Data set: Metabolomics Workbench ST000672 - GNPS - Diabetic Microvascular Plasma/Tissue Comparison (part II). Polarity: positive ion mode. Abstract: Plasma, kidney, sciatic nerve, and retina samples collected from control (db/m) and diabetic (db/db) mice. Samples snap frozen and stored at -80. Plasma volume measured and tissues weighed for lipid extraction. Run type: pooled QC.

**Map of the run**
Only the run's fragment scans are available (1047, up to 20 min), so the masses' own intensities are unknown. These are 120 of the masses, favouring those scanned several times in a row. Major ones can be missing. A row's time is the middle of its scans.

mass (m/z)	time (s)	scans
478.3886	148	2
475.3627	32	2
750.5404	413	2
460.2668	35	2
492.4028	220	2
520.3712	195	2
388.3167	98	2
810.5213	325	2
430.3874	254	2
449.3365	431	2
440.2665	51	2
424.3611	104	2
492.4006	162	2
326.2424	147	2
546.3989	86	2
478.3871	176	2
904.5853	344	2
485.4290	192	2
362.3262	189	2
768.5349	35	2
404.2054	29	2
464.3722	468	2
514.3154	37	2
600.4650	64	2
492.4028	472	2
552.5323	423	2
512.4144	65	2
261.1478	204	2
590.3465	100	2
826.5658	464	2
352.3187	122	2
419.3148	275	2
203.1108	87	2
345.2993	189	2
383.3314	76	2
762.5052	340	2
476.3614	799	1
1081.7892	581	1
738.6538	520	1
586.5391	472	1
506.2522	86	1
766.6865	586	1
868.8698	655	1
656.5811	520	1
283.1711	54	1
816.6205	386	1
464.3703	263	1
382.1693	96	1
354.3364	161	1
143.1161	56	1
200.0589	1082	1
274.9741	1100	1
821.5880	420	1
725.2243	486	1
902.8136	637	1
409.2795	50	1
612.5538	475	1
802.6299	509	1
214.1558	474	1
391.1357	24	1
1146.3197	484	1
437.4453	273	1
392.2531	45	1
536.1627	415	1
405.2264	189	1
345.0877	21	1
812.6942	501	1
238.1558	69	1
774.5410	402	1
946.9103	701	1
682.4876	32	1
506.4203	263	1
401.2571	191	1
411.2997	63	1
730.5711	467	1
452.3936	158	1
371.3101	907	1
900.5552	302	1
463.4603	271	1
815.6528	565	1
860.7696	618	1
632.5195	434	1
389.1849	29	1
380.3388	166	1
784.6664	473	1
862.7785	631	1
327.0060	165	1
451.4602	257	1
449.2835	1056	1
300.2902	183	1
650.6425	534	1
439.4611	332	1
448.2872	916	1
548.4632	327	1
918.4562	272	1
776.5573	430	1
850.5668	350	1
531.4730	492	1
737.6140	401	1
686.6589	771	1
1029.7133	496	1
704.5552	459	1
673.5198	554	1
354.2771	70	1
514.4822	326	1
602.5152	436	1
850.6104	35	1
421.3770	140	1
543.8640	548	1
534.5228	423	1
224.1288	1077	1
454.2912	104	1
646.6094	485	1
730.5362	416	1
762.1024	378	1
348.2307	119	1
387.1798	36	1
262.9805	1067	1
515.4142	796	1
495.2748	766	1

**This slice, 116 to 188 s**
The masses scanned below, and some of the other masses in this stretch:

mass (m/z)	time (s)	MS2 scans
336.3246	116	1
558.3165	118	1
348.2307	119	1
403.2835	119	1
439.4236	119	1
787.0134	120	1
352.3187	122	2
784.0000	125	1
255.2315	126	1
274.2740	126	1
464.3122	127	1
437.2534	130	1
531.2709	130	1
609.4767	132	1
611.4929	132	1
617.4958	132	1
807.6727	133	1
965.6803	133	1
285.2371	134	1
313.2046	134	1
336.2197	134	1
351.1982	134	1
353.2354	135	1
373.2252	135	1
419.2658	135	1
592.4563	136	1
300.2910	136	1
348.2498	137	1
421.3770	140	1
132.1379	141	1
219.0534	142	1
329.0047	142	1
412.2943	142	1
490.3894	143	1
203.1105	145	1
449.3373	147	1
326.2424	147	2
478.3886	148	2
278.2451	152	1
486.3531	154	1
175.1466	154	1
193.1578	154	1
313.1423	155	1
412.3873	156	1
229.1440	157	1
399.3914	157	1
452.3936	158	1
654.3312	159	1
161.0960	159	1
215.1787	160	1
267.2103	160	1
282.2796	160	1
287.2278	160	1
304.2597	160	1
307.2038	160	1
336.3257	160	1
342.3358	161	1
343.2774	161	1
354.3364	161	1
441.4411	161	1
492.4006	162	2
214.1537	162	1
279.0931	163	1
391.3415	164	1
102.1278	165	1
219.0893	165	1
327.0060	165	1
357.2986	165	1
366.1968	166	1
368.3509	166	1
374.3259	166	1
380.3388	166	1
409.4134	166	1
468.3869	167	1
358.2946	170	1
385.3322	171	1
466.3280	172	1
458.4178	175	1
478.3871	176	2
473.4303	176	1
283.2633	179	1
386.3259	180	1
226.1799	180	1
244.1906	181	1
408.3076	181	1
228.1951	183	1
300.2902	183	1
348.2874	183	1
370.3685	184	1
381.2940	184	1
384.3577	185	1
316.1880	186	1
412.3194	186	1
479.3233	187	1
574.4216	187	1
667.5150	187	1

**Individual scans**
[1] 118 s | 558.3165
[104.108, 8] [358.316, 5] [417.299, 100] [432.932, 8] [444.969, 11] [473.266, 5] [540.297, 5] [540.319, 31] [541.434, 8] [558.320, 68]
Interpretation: Ion formula probably C28H49NO8P+. Confidence 0.64.
Peak assignments: 104.108 C5H14NO+; 417.299 C26H41O4+ (C2H8NO4P lost); 473.266 C24H42O7P+ (C4H7NO lost); 558.320 C28H49NO8P+ precursor

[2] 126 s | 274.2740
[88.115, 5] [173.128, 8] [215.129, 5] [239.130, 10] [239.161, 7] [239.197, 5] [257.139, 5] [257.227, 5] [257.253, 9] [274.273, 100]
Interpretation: Ion formula probably C16H36NO2+.

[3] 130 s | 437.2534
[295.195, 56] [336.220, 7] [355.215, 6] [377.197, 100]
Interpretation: Ion formula probably C25H33N4O3+. Confidence 0.62.
Peak assignments: 295.195 C20H25NO+•; 377.197 C22H25N4O2+ (C3H8O lost)

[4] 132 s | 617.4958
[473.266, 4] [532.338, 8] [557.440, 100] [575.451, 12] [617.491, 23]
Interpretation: Ranked ion formulas (unconfirmed): C35H69O8+ 0.38. Neutral losses: C3H6 to 575.451.

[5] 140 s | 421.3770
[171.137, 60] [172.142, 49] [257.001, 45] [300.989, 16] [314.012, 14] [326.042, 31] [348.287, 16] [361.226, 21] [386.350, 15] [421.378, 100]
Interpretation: Unassigned.

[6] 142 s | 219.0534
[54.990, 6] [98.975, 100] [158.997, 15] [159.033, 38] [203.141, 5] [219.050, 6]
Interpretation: Likely metal adduct ion. Confidence 0.60.

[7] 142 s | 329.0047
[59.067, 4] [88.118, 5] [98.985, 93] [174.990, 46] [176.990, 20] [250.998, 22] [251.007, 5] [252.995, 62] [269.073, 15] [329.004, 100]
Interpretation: Ranked ion formulas (unconfirmed): C9H12N2NaO6P2+ 0.09.

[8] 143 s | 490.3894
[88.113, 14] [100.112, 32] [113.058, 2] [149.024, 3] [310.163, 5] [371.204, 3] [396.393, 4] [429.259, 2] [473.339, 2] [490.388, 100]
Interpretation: Ion formula probably C30H52NO4+. This scan alone may not settle the call. Confidence 0.88.
Peak assignments: 88.113 C5H14N+; 100.112 C6H14N+; 149.024 C8H5O3+; 490.388 C30H52NO4+ precursor

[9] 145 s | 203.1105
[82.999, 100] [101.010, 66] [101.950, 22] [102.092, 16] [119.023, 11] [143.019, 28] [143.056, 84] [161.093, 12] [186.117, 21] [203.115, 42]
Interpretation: No annotation.

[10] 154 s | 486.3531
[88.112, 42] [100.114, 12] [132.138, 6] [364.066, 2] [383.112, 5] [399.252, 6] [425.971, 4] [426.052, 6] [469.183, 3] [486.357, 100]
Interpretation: By mass alone: 132.138 C7H18NO+, 88.112 C5H14N+.

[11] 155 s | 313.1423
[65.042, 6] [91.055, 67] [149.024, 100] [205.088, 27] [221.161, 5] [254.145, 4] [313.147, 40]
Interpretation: [M+H]+ of C19H20O4; probably Benzyl butyl phthalate, CCCCOC(=O)c1ccccc1C(=O)OCc1ccccc1 or a near isomer. Confidence 0.75. Likely class: Benzene and substituted derivatives. This scan alone may not settle the call.
Peak assignments: 149.024 C8H5O3+ (C11H16O lost); 313.147 C19H21O4+ precursor

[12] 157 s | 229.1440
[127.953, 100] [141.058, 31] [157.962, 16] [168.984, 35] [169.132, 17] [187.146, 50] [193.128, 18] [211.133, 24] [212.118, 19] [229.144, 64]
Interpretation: Neutral losses: NH3 to 212.118.

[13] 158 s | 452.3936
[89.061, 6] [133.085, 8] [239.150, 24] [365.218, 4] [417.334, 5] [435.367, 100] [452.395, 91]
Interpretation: Tentatively CCCCCCCCCCCCCCOCCOCCOCCOCCOCCO or a related isomer (C24H50O6, [M+NH4]+). This scan alone may not settle the call. Confidence 0.58.
Peak assignments: 239.150 C10H23O6+; 435.367 C24H51O6+ (NH3 lost); 452.395 C24H54NO6+ precursor

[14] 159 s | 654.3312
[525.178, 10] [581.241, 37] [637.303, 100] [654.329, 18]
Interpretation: Ion formula probably C33H54NO8P2+. Confidence 0.51.
Candidates for C33H50O8P2 [M+NH4]+, with the chance of each: CC(C)(C)c1ccc(OP2(=O)OCC3(CO2)COP(=O)(Oc2ccc(C(C)(C)C)cc2C(C)(C)C)OC3)c(C(C)(C)C)c1, p=38%; none of these, p=62%
Peak assignments: 525.178 C25H35O8P2+ (C8H19N lost); 581.241 C29H43O8P2+ (C4H11N lost); 637.303 C33H51O8P2+ (NH3 lost); 654.329 C33H54NO8P2+ precursor

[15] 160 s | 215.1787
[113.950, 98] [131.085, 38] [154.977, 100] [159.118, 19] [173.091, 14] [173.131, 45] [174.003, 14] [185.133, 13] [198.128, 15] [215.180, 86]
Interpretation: Ion formula probably C16H23+. The call may need more than this one scan. Much of the strong signal is not assigned to this ion.

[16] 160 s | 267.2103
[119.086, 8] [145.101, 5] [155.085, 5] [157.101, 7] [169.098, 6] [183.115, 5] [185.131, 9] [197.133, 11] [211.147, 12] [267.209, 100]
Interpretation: Composition C20H27+; not identified further.

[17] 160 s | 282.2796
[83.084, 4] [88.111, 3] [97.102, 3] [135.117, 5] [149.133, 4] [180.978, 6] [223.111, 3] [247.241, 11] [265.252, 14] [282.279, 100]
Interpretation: Probably FA 18:1 amide, C18H35NO, as [M+H]+. Confidence 0.76.
Peak assignments: 88.111 C5H14N+ (C13H22O lost); 97.102 C7H13+ (C11H23NO lost); 135.117 C10H15+; 149.133 C11H17+; 247.241 C18H31+ (H2O + NH3 lost); 265.252 C18H33O+ (NH3 lost); 282.279 C18H36NO+ precursor

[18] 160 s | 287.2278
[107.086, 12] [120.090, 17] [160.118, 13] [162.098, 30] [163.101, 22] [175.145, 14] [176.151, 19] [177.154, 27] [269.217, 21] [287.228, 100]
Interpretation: Not annotated.

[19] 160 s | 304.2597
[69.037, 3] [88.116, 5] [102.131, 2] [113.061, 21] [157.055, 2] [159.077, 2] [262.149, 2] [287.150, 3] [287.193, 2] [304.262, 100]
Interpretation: Appears at about the same time as scan 17, and together they fit one molecule, C18H35NO, as [M+H]+ there and [M+Na]+ here. The ion is then C18H35NNaO+.

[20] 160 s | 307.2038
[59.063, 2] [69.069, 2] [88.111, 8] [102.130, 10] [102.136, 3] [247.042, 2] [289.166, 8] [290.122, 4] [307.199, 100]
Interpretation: By mass alone: 88.111 C5H14N+, 69.069 C5H9+.

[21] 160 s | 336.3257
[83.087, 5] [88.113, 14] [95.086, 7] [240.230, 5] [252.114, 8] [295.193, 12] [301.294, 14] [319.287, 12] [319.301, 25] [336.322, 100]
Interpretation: Neutral losses: NH3 to 319.301. By mass alone: 95.086 C7H11+, 88.113 C5H14N+.

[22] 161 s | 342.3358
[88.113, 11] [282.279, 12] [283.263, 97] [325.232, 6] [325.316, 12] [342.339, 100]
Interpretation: Ranked ion formulas (unconfirmed): C21H44NO2+ 0.69. Top candidate: [M+H]+ of C21H43NO2. Under C21H44NO2+: fragment formulas: 283.263 C18H35O2+, 282.279 C18H36NO+, 88.113 C5H14N+. Neutral losses: C3H9N to 283.263.

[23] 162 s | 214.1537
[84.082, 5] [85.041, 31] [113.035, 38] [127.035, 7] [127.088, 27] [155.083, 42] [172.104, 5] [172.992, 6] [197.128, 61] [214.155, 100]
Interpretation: Ion formula probably C10H20N3O2+. This scan alone may not settle the call. Confidence 0.84.
Peak assignments: 84.082 C5H10N+ (C5H10N2O2 lost); 85.041 C3H5N2O+ (C7H15NO lost); 113.035 C4H5N2O2+ (C6H15N lost); 127.088 C6H11N2O+ (C4H9NO lost); 197.128 C10H17N2O2+ (NH3 lost); 214.155 C10H20N3O2+ precursor

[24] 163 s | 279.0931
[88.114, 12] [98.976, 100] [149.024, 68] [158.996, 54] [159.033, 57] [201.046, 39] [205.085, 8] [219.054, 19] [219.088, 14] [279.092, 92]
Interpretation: Composition C18H16OP+; not identified further. Much of the strong signal is not assigned to this ion.

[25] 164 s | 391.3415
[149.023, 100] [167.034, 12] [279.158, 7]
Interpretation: Ion formula probably C22H47O5+. This ion alone may not settle the call.

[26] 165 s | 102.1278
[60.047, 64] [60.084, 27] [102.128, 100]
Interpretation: Ion formula probably C6H16N+.

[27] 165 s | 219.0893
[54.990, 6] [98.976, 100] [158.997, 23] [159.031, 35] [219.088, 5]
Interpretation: Likely metal adduct ion. Confidence 0.71.

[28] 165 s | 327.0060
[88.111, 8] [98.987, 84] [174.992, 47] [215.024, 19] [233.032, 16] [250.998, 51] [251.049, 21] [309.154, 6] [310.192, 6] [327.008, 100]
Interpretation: Ion formula probably C9H19Cl3O4P+. This scan alone may not settle the call.

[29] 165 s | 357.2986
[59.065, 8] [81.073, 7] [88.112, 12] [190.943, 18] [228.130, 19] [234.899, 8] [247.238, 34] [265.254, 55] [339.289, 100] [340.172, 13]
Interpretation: Neutral losses: H2O to 339.289. By mass alone: 88.112 C5H14N+.

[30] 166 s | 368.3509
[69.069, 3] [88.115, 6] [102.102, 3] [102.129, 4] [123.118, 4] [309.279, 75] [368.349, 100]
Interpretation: Ranked ion formulas (unconfirmed): C23H46NO2+ 0.27. Neutral losses: C3H9N to 309.279.

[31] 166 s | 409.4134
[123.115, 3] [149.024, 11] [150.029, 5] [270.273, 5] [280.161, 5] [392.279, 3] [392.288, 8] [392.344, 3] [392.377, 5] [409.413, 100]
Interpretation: No confident match or formula.

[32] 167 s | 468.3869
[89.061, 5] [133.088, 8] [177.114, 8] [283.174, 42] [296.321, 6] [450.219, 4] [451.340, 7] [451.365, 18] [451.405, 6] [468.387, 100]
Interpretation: C24H54NO7+; most likely C24H50O7 as [M+NH4]+. No structure assigned. This scan alone may not settle the call. Confidence 0.71.
Candidates for C24H50O7 [M+NH4]+, with the chance of each: Hexaethylene glycol monododecyl ether, CCCCCCCCCCCCOCCOCCOCCOCCOCCOCCO, p=25%; none of these, p=75%
Peak assignments: 283.174 C12H27O7+ (C12H27N lost); 451.365 C24H51O7+ (NH3 lost); 468.387 C24H54NO7+ precursor

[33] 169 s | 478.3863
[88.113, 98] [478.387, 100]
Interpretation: Composition C29H52NO4+; not identified further. This scan alone may not settle the call.

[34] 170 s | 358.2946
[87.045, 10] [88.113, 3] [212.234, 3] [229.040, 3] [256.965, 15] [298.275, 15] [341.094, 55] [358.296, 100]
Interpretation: Ion formula probably C20H40NO4+.

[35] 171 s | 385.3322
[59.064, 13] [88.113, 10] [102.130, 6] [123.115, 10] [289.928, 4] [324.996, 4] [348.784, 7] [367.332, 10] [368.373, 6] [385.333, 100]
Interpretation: Unknown.

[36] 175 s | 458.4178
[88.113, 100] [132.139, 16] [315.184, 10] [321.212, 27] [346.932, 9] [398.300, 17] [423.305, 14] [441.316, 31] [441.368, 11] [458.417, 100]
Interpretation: By mass alone: 132.139 C7H18NO+, 88.113 C5H14N+.

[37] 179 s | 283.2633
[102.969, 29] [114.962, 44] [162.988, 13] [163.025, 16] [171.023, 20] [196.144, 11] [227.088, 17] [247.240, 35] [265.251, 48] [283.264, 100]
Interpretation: A weak lead: FA 18:1, C18H34O2, [M+H]+.

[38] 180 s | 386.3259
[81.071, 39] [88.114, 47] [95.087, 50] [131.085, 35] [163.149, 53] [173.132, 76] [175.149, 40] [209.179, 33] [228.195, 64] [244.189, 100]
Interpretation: Ion formula probably C22H44NO4+. This scan alone may not settle the call. Confidence 0.84.
Peak assignments: 81.071 C6H9+; 95.087 C7H11+; 131.085 C10H11+; 163.149 C12H19+; 173.132 C13H17+; 175.149 C13H19+; 228.195 C13H26NO2+ (C9H18O2 lost); 244.189 C13H26NO3+ (C9H18O lost)

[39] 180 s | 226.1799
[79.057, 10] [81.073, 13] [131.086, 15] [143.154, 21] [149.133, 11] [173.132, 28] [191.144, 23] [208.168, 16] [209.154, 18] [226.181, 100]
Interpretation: Composition C13H24NO2+; not identified further. This scan alone may not settle the call.

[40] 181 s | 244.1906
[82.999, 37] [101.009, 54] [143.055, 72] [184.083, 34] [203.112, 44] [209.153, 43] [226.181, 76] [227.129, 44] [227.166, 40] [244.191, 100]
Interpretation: Ion formula probably C13H26NO3+.

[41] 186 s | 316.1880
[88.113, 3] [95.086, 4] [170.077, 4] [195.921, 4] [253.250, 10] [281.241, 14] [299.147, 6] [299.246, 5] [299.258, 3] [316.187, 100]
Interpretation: By mass alone: 95.086 C7H11+, 88.113 C5H14N+.

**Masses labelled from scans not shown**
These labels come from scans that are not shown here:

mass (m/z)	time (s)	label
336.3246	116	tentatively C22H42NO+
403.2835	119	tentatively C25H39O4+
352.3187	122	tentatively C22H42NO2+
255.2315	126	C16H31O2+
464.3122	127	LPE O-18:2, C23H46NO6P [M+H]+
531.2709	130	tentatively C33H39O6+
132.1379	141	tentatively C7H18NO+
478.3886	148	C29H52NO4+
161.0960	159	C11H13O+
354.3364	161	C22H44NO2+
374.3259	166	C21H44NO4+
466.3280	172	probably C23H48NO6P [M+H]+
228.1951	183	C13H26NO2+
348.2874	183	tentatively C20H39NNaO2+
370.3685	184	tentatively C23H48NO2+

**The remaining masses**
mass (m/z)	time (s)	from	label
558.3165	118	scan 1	tentatively C28H49NO8P+
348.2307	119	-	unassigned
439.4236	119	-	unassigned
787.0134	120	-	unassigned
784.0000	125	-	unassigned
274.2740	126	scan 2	tentatively C16H36NO2+
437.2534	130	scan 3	tentatively C25H33N4O3+
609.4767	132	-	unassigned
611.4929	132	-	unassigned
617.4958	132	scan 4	unassigned
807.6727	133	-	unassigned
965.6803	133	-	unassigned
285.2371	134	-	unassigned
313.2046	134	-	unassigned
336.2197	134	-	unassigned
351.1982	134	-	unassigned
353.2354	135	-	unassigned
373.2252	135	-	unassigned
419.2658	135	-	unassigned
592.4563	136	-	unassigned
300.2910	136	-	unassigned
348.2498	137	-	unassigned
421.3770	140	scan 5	unassigned
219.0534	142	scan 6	probably a metal adduct ion
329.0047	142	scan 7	unassigned
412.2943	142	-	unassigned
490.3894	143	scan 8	tentatively C30H52NO4+
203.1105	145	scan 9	unassigned
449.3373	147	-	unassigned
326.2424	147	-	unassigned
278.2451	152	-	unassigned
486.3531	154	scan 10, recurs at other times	unassigned (perhaps background, or a peak's tail)
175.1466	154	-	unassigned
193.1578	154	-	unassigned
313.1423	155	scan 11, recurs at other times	likely Benzyl butyl phthalate or an isomer, C19H20O4 [M+H]+, usually a lab contaminant (perhaps background, or a peak's tail)
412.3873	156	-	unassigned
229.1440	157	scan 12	unassigned
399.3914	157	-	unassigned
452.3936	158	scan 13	tentatively CCCCCCCCCCCCCCOCCOCCOCCOCCOCCO or an isomer, C24H50O6 [M+NH4]+, usually a lab contaminant
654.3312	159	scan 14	tentatively C33H54NO8P2+
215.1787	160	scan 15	tentatively C16H23+ (the spectrum may be mixed)
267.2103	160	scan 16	probably C20H27+
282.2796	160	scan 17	likely FA 18:1 amide, C18H35NO [M+H]+, usually a lab contaminant
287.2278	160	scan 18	unassigned
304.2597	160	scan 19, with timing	probably [M+Na]+ of the molecule that gives 282.2796 (likely FA 18:1 amide), usually a lab contaminant
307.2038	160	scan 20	unassigned
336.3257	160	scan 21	unassigned
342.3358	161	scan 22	unassigned
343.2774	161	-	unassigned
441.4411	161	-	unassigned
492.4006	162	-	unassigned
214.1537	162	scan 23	tentatively C10H20N3O2+
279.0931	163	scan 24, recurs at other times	probably C18H16OP+ (the spectrum may be mixed) (perhaps background, or a peak's tail)
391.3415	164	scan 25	tentatively C22H47O5+
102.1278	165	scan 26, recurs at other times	tentatively C6H16N+ (perhaps background, or a peak's tail)
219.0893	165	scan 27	probably a metal adduct ion
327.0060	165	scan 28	tentatively C9H19Cl3O4P+
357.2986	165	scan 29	unassigned
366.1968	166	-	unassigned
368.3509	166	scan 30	unassigned
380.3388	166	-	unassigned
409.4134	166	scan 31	unassigned
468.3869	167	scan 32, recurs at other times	probably C24H50O7 [M+NH4]+ (perhaps background, or a peak's tail)
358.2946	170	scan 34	tentatively C20H40NO4+
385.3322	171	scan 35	unassigned
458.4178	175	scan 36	unassigned
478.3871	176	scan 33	probably C29H52NO4+
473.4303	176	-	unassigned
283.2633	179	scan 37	tentatively FA 18:1, C18H34O2 [M+H]+
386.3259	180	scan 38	tentatively C22H44NO4+
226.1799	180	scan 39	probably C13H24NO2+
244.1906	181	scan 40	tentatively C13H26NO3+
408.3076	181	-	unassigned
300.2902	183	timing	probably [M+NH4]+ of the molecule that gives 283.2633 (tentatively FA 18:1)
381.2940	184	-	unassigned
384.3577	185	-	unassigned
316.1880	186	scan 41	unassigned
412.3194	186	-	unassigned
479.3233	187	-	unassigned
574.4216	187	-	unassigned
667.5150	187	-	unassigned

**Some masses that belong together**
- At 160 s, 2 masses probably come from one molecule, likely FA 18:1 amide (C18H35NO), usually a lab contaminant: 282.2796 [M+H]+ and 304.2597 [M+Na]+.
- At 179 s, 2 masses probably come from one molecule, tentatively FA 18:1 (C18H34O2): 283.2633 [M+H]+ and 300.2902 [M+NH4]+.